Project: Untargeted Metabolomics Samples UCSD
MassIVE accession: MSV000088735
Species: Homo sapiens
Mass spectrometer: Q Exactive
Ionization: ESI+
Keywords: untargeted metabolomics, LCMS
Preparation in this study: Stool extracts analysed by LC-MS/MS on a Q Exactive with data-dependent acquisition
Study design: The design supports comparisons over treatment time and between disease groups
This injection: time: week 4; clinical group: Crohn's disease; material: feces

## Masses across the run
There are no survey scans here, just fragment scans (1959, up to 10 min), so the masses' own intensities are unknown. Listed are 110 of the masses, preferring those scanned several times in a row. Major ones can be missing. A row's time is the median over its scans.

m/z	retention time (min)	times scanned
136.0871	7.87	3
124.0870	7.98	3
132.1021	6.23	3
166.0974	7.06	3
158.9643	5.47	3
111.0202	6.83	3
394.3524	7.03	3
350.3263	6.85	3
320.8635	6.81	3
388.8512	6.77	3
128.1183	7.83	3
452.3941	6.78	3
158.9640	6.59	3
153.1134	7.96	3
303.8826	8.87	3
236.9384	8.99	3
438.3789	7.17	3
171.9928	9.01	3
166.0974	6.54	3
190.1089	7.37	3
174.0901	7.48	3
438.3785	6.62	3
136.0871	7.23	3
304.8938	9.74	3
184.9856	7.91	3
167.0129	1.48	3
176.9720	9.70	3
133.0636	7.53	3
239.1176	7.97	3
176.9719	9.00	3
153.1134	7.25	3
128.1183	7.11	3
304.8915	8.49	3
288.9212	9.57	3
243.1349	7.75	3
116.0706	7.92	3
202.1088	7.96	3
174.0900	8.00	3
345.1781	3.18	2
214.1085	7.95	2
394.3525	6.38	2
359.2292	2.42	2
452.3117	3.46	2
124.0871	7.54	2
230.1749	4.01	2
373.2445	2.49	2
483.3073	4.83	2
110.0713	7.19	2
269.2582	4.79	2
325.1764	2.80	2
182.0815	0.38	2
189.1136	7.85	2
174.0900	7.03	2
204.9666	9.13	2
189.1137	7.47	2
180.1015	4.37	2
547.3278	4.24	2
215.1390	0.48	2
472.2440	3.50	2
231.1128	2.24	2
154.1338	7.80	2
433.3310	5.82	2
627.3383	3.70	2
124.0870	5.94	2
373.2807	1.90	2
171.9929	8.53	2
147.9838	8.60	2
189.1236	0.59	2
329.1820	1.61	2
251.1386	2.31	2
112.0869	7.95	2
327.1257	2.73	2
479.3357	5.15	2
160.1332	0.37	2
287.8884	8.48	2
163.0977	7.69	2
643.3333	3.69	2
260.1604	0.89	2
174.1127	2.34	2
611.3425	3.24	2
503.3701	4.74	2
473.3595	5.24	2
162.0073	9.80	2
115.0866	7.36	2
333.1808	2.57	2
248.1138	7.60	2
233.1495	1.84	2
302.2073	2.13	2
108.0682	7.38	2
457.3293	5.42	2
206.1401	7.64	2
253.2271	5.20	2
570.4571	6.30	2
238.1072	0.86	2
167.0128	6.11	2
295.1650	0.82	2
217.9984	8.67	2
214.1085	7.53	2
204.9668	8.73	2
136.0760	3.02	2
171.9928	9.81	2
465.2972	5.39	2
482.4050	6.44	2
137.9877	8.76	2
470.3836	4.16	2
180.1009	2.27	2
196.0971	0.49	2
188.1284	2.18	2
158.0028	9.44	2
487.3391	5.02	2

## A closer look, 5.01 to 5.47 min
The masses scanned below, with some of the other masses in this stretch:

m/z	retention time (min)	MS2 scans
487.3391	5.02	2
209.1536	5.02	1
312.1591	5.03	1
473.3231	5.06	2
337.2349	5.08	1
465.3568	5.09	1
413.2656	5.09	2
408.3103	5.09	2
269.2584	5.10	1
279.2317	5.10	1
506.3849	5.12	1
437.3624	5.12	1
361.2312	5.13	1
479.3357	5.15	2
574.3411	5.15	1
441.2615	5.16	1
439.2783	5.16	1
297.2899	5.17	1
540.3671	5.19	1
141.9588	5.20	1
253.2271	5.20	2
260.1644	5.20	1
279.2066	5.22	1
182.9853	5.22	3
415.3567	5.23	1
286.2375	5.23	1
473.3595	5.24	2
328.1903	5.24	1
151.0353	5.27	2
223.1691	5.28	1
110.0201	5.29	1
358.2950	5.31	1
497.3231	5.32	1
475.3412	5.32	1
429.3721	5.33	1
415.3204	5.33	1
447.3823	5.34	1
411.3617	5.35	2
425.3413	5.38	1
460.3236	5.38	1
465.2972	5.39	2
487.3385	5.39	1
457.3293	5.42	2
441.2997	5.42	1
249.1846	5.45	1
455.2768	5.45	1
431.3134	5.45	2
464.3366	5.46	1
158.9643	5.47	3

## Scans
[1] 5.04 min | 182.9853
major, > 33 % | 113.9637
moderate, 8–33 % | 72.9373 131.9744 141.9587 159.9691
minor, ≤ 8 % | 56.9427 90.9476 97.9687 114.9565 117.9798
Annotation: Reads as inorganic or metal-containing ion.

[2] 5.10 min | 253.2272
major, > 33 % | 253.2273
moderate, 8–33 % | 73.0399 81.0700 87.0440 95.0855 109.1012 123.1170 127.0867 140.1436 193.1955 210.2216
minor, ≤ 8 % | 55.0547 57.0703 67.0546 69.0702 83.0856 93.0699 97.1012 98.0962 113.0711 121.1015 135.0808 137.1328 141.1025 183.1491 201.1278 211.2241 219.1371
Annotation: Tentative composition C15H29N2O+.
Fragment ions: 55.0547 C4H7+; 57.0703 C4H9+; 67.0546 C5H7+; 69.0702 C5H9+; 73.0399 C2H5N2O+; 81.0700 C6H9+; 83.0856 C6H11+; 93.0699 C7H9+; 95.0855 C7H11+; 97.1012 C7H13+; 98.0962 C6H12N+; 109.1012 C8H13+; 113.0711 C5H9N2O+; 121.1015 C9H13+; 123.1170 C9H15+; 127.0867 C6H11N2O+; 135.0808 C9H11O+; 137.1328 C10H17+; 140.1436 C9H18N+; 141.1025 C7H13N2O+; 183.1491 C10H19N2O+ (C5H10 lost); 193.1955 C14H25+ (CH4N2O lost); 210.2216 C14H28N+ (HNCO lost); 253.2273 C15H29N2O+ precursor

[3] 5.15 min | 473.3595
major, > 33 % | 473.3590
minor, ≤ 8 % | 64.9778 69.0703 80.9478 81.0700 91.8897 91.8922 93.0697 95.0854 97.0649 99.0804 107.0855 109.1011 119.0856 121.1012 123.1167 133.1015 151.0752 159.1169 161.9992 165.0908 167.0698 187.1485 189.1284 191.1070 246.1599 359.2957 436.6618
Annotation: By mass alone: 159.1169 C12H15+, 133.1015 C10H13+, 123.1167 C9H15+, 121.1012 C9H13+, 119.0856 C9H11+, 109.1011 C8H13+, 107.0855 C8H11+, 99.0804 C6H11O+, 97.0649 C6H9O+, 95.0854 C7H11+, 93.0697 C7H9+, 81.0700 C6H9+, 69.0703 C5H9+. Tentative formulas, best first: C28H50NaO4+ 0.09. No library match.

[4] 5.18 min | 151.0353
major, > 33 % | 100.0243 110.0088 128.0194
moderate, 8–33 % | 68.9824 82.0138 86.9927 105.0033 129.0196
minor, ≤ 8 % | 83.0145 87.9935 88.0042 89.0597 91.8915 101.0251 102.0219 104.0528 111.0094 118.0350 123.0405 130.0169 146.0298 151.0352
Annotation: Reads as magnesium adduct ion (MgC5H7N2O2+).

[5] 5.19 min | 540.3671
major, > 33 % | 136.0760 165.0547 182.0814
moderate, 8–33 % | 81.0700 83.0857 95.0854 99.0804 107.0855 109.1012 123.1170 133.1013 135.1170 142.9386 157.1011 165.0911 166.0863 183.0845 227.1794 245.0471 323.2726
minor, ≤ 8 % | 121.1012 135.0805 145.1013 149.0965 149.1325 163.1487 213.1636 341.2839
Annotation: Tentatively tyrosinolithocholic acid, CC(CCC(=O)NC(Cc1ccc(O)cc1)C(=O)O)C1CCC2C3CCC4CC(O)CCC4(C)C3CCC12C or a related isomer (C33H49NO5, [M+H]+).
Fragment ions: 81.0700 C6H9+; 83.0857 C6H11+; 95.0854 C7H11+; 99.0804 C6H11O+; 107.0855 C8H11+; 109.1012 C8H13+; 121.1012 C9H13+; 123.1170 C9H15+; 133.1013 C10H13+; 135.0805 C9H11O+; 135.1170 C10H15+; 136.0760 C8H10NO+; 145.1013 C11H13+; 149.0965 C10H13O+; 149.1325 C11H17+; 157.1011 C12H13+; 163.1487 C12H19+; 165.0547 C9H9O3+; 165.0911 C10H13O2+; 166.0863 C9H12NO2+; 182.0814 C9H12NO3+; 213.1636 C16H21+; 227.1794 C17H23+; 323.2726 C24H35+; 341.2839 C24H37O+
Chance of each structure for C33H49NO5 [M+H]+: tyrosinolithocholic acid, CC(CCC(=O)NC(Cc1ccc(O)cc1)C(=O)O)C1CCC2C3CCC4CC(O)CCC4(C)C3CCC12C (31%); CC(CCC(=O)NC(Cc1ccc(O)cc1)C(=O)O)C1CCC2C3C(O)CC4CCCCC4(C)C3CCC12C (in silico) (4%); not listed (65%)

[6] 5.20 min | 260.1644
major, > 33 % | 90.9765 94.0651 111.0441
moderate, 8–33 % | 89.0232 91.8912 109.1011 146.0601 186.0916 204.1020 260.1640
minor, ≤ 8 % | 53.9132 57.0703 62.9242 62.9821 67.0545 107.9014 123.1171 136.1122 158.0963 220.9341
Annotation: Composition C16H22NO2+; not identified further.
Fragment ions: 57.0703 C4H9+; 67.0545 C5H7+; 94.0651 C6H8N+; 109.1011 C8H13+; 111.0441 C6H7O2+; 123.1171 C9H15+; 136.1122 C9H14N+; 146.0601 C9H8NO+; 158.0963 C11H12N+; 186.0916 C12H12NO+ (C4H10O lost); 204.1020 C12H14NO2+ (C4H8 lost); 260.1640 C16H22NO2+ precursor

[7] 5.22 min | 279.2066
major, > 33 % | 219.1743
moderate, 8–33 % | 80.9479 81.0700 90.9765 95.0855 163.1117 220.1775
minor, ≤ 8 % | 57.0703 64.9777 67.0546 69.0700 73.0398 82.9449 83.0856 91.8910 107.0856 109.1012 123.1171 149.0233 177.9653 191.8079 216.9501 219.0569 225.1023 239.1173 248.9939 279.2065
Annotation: Ion C16H27N2O2+, likely [M+H]+ of C16H26N2O2; structure open. Class: Benzene and substituted derivatives.
Fragment ions: 67.0546 C5H7+; 73.0398 C2H5N2O+; 81.0700 C6H9+; 95.0855 C7H11+; 163.1117 C11H15O+; 219.1743 C15H23O+ (CH4N2O lost); 279.2065 C16H27N2O2+ precursor

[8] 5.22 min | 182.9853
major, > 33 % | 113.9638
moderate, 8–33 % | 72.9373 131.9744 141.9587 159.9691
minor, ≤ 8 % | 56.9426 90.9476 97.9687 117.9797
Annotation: Reads as inorganic or metal-containing ion.

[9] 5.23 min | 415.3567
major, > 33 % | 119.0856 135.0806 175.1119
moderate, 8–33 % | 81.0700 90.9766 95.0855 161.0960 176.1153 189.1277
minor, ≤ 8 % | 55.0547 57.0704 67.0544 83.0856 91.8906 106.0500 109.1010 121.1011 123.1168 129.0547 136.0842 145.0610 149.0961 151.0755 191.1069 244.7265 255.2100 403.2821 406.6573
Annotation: Composition C28H47O2+; not identified further.
Fragment ions: 55.0547 C4H7+; 57.0704 C4H9+; 67.0544 C5H7+; 81.0700 C6H9+; 83.0856 C6H11+; 95.0855 C7H11+; 109.1010 C8H13+; 119.0856 C9H11+; 121.1011 C9H13+; 123.1168 C9H15+; 135.0806 C9H11O+; 149.0961 C10H13O+; 151.0755 C9H11O2+; 161.0960 C11H13O+; 175.1119 C12H15O+; 189.1277 C13H17O+; 191.1069 C12H15O2+; 255.2100 C19H27+

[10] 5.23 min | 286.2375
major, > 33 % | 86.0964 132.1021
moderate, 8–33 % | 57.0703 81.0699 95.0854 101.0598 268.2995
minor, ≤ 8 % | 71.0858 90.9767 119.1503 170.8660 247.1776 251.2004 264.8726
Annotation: Tentatively 2-(decanoylamino)hexanoic acid, CCCCCCCCCC(=O)NC(CCCC)C(=O)O or a related isomer (C16H31NO3, [M+H]+). Class: Carboxylic acids and derivatives.
Fragment ions: 57.0703 C4H9+; 71.0858 C5H11+; 81.0699 C6H9+; 86.0964 C5H12N+; 95.0854 C7H11+; 101.0598 C5H9O2+; 132.1021 C6H14NO2+; 251.2004 C16H27O2+ (H2O + NH3 lost)

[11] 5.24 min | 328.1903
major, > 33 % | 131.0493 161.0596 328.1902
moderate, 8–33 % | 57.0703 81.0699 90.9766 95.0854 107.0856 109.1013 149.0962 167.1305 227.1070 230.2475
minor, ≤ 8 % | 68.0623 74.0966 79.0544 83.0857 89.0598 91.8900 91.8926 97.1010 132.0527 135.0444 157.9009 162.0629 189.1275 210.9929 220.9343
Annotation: Composition C20H26NO3+; not identified further.
Fragment ions: 57.0703 C4H9+; 74.0966 C4H12N+; 79.0544 C6H7+; 81.0699 C6H9+; 83.0857 C6H11+; 95.0854 C7H11+; 97.1010 C7H13+; 107.0856 C8H11+; 109.1013 C8H13+; 131.0493 C9H7O+; 135.0444 C8H7O2+; 149.0962 C10H13O+; 161.0596 C10H9O2+; 189.1275 C13H17O+; 227.1070 C15H15O2+; 328.1902 C20H26NO3+ precursor

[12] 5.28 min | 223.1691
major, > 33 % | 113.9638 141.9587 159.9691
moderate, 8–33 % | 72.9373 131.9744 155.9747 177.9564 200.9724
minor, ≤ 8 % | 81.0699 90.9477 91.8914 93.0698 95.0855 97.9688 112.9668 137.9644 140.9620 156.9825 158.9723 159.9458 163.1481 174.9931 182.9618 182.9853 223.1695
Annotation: Ion C14H23O2+, likely [M+H]+ of C14H22O2; structure open. Some main peaks are unassigned, so the spectrum may be mixed.

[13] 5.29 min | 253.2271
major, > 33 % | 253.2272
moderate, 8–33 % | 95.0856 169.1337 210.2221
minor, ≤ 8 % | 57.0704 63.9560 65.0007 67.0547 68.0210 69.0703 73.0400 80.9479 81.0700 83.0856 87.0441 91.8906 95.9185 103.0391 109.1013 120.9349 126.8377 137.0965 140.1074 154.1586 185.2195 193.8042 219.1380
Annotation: Tentative composition C15H29N2O+.
Fragment ions: 57.0704 C4H9+; 67.0547 C5H7+; 69.0703 C5H9+; 73.0400 C2H5N2O+; 81.0700 C6H9+; 83.0856 C6H11+; 95.0856 C7H11+; 109.1013 C8H13+; 137.0965 C9H13O+; 140.1074 C8H14NO+; 154.1586 C10H20N+ (C5H9NO lost); 169.1337 C9H17N2O+ (C6H12 lost); 210.2221 C14H28N+ (HNCO lost); 253.2272 C15H29N2O+ precursor

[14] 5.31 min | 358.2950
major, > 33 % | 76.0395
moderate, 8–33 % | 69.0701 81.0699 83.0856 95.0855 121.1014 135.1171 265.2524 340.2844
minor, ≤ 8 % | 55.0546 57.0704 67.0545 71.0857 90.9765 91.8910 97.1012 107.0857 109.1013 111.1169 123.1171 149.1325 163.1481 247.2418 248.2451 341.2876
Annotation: Composition C20H40NO4+; not identified further.
Fragment ions: 67.0545 C5H7+; 69.0701 C5H9+; 76.0395 C2H6NO2+; 81.0699 C6H9+; 83.0856 C6H11+; 95.0855 C7H11+; 97.1012 C7H13+; 109.1013 C8H13+; 121.1014 C9H13+; 135.1171 C10H15+; 247.2418 C18H31+; 265.2524 C18H33O+ (C2H7NO3 lost); 340.2844 C20H38NO3+ (H2O lost)

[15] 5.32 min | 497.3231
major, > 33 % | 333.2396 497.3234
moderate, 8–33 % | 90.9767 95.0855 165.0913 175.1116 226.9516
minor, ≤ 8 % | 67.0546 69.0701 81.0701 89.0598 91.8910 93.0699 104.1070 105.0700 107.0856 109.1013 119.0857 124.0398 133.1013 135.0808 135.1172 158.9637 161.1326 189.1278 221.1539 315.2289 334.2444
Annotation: Composition C29H46NaO5+; not identified further. Another ion of the same compound would help confirm this.
Fragment ions: 67.0546 C5H7+; 69.0701 C5H9+; 81.0701 C6H9+; 93.0699 C7H9+; 95.0855 C7H11+; 105.0700 C8H9+; 107.0856 C8H11+; 109.1013 C8H13+; 119.0857 C9H11+; 133.1013 C10H13+; 135.0808 C9H11O+; 135.1172 C10H15+; 161.1326 C12H17+; 165.0913 C10H13O2+; 175.1116 C12H15O+; 189.1278 C13H17O+; 221.1539 C14H21O2+; 315.2289 C19H32NaO2+; 333.2396 C19H34NaO3+; 497.3234 C29H46NaO5+ precursor

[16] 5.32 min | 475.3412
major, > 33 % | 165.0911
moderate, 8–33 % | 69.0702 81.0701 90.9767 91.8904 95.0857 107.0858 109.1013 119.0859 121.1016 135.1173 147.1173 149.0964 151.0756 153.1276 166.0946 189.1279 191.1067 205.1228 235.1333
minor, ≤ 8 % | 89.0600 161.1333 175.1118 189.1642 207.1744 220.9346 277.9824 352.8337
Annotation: Composition C29H47O5+; not identified further.
Fragment ions: 69.0702 C5H9+; 81.0701 C6H9+; 95.0857 C7H11+; 107.0858 C8H11+; 109.1013 C8H13+; 119.0859 C9H11+; 121.1016 C9H13+; 135.1173 C10H15+; 147.1173 C11H15+; 149.0964 C10H13O+; 151.0756 C9H11O2+; 153.1276 C10H17O+; 161.1333 C12H17+; 165.0911 C10H13O2+; 175.1118 C12H15O+; 189.1279 C13H17O+; 189.1642 C14H21+; 191.1067 C12H15O2+; 205.1228 C13H17O2+; 207.1744 C14H23O+; 235.1333 C14H19O3+

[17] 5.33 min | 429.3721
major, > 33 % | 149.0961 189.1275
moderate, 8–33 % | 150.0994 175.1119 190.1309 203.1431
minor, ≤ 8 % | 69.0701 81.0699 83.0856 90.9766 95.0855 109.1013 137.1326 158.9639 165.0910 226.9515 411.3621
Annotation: Composition C29H49O2+; not identified further.
Fragment ions: 69.0701 C5H9+; 81.0699 C6H9+; 95.0855 C7H11+; 149.0961 C10H13O+; 165.0910 C10H13O2+; 175.1119 C12H15O+; 189.1275 C13H17O+; 203.1431 C14H19O+

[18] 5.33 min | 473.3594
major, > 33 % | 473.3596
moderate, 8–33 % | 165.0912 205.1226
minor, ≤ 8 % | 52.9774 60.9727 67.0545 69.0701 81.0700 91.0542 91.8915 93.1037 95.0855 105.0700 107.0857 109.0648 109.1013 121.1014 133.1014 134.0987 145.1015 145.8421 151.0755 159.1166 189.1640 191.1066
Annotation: By mass alone: 165.0912 C10H13O2+, 159.1166 C12H15+, 151.0755 C9H11O2+, 145.1015 C11H13+, 133.1014 C10H13+, 121.1014 C9H13+, 109.1013 C8H13+, 109.0648 C7H9O+, 107.0857 C8H11+, 105.0700 C8H9+, 95.0855 C7H11+, 91.0542 C7H7+, 81.0700 C6H9+, 69.0701 C5H9+, 67.0545 C5H7+. Possible markers: 91.0542 (benzyl or tropylium). Tentative formulas, best first: C25H49N2O6+ 0.09. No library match.

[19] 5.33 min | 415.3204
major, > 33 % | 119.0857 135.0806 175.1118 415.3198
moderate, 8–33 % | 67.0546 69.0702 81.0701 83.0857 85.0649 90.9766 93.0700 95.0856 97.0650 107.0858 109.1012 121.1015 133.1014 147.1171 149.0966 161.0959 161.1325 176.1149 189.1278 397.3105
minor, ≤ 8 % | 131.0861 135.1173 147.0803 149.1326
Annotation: Composition C27H43O3+; not identified further.
Fragment ions: 67.0546 C5H7+; 69.0702 C5H9+; 81.0701 C6H9+; 83.0857 C6H11+; 85.0649 C5H9O+; 93.0700 C7H9+; 95.0856 C7H11+; 97.0650 C6H9O+; 107.0858 C8H11+; 109.1012 C8H13+; 119.0857 C9H11+; 121.1015 C9H13+; 131.0861 C10H11+; 133.1014 C10H13+; 135.0806 C9H11O+; 135.1173 C10H15+; 147.0803 C10H11O+; 147.1171 C11H15+; 149.0966 C10H13O+; 149.1326 C11H17+; 161.0959 C11H13O+; 161.1325 C12H17+; 175.1118 C12H15O+; 189.1278 C13H17O+; 397.3105 C27H41O2+ (H2O lost); 415.3198 C27H43O3+ precursor

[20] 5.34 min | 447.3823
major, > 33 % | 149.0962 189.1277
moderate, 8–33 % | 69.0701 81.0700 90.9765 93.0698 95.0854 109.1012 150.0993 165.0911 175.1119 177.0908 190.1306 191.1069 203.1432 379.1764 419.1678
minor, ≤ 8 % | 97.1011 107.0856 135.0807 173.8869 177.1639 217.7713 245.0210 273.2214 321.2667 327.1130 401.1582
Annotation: Ion C29H51O3+, likely [M+H]+ of C29H50O3; structure open.
Fragment ions: 69.0701 C5H9+; 81.0700 C6H9+; 93.0698 C7H9+; 95.0854 C7H11+; 97.1011 C7H13+; 107.0856 C8H11+; 109.1012 C8H13+; 135.0807 C9H11O+; 149.0962 C10H13O+; 165.0911 C10H13O2+; 175.1119 C12H15O+; 177.0908 C11H13O2+; 177.1639 C13H21+; 189.1277 C13H17O+; 191.1069 C12H15O2+; 203.1432 C14H19O+; 273.2214 C19H29O+
Chance of each structure for C29H50O3 [M+H]+: 13-hydroxy-alpha-tocopherol, Cc1c(C)c2c(c(C)c1O)CCC(C)(CCCC(C)CCCC(C)CCCC(C)CO)O2 (7%); Cc1c(C)c2c(c(C)c1O)CCC(C)(CCCC(C)CCCC(C)CCCC(C)(C)O)O2 (5%); Tocopherylquinone, CC1=C(C)C(=O)C(CCC(C)(O)CCCC(C)CCCC(C)CCCC(C)C)=C(C)C1=O (3%); not listed (85%)

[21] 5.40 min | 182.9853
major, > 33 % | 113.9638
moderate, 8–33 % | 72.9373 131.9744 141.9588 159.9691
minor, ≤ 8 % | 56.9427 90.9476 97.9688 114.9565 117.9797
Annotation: Reads as inorganic or metal-containing ion.

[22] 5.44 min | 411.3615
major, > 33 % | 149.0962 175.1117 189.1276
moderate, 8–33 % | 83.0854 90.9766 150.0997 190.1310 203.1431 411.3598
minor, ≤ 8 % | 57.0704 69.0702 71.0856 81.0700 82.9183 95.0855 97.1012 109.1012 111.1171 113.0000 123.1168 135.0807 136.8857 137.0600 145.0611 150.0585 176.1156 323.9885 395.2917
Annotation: Elutes with scan 20, and the two masses fit one molecule, C29H50O3, as [M+H]+ there and [M+H-2H2O]+ here. From this scan alone: Tentatively CC(C)=CCCC(C)CCCC(C)=CCCC1(C)CCc2cc(C)c(C)c(C)c2O1 or a related isomer (C29H46O, [M+H]+).
Fragment ions: 69.0702 C5H9+; 71.0856 C5H11+; 81.0700 C6H9+; 83.0854 C6H11+; 95.0855 C7H11+; 97.1012 C7H13+; 109.1012 C8H13+; 111.1171 C8H15+; 123.1168 C9H15+; 135.0807 C9H11O+; 149.0962 C10H13O+; 175.1117 C12H15O+; 189.1276 C13H17O+; 203.1431 C14H19O+; 411.3598 C29H47O+ precursor
Chance of each structure: CC(C)=CCCC(C)CCCC(C)=CCCC1(C)CCc2cc(C)c(C)c(C)c2O1 as [M+H]+ (9%); CC(C)=CCCC(C)CCCC(C)CCCC1(C)CCc2c(C)c(O)c(C)c(C)c2O1 as [M+H-H2O]+ (6%); CC(C)=CCCC(C)CCCC(C)=CCCC1(C)CCc2c(C)cc(C)c(C)c2O1 as [M+H]+ (in silico) (3%); not listed (82%)

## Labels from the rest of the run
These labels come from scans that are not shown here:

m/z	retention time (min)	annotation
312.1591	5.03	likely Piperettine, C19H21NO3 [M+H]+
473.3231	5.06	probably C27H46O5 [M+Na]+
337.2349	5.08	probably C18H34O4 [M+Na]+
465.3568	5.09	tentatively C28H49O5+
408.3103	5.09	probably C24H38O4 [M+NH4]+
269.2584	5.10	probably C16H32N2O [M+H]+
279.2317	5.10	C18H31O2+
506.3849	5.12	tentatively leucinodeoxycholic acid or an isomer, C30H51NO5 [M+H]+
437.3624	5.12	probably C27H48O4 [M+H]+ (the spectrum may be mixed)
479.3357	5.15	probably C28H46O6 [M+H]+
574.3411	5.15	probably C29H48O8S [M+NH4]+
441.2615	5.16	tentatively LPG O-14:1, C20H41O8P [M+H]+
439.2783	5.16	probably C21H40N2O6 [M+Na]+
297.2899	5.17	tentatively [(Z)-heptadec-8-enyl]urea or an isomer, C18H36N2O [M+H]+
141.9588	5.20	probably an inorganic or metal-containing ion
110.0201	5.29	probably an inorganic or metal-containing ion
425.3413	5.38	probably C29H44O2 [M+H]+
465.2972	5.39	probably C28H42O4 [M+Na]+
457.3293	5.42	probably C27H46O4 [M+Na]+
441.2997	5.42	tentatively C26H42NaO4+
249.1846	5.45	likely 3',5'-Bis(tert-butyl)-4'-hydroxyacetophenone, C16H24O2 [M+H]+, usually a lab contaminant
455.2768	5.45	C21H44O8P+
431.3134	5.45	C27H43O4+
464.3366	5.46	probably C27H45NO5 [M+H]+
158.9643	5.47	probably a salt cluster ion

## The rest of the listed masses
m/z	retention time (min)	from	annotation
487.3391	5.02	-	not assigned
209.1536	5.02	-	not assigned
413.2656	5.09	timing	probably [M+Na]+ of the molecule that gives 408.3103 (C24H38O4)
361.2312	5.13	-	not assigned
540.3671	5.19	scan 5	tentatively tyrosinolithocholic acid or an isomer, C33H49NO5 [M+H]+
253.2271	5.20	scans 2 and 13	tentatively C15H29N2O+
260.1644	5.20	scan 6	C16H22NO2+
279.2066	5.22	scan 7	probably C16H26N2O2 [M+H]+
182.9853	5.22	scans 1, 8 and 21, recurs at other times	probably an inorganic or metal-containing ion (perhaps background, or a peak's tail)
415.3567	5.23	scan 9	C28H47O2+
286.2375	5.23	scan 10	tentatively 2-(decanoylamino)hexanoic acid or an isomer, C16H31NO3 [M+H]+
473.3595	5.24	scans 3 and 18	not assigned
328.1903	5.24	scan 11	C20H26NO3+
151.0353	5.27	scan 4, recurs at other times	probably a magnesium adduct ion (perhaps background, or a peak's tail)
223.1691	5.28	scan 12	probably C14H22O2 [M+H]+ (the spectrum may be mixed)
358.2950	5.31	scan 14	C20H40NO4+
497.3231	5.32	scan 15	probably C29H46NaO5+
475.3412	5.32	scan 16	C29H47O5+
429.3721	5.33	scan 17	C29H49O2+
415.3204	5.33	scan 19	C27H43O3+
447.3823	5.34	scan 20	probably C29H50O3 [M+H]+
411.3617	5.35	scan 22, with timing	tentatively CC(C)=CCCC(C)CCCC(C)=CCCC1(C)CCc2cc(C)c(C)c(C)c2O1 or an isomer, C29H46O [M+H]+, though it may just be [M+H-2H2O]+ of the molecule that gives 447.3823 (C29H50O3)
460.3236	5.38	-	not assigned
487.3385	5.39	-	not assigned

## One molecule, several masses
- At 5.09 min, 2 masses probably come from one molecule, C24H38O4: 408.3103 [M+NH4]+ and 413.2656 [M+Na]+.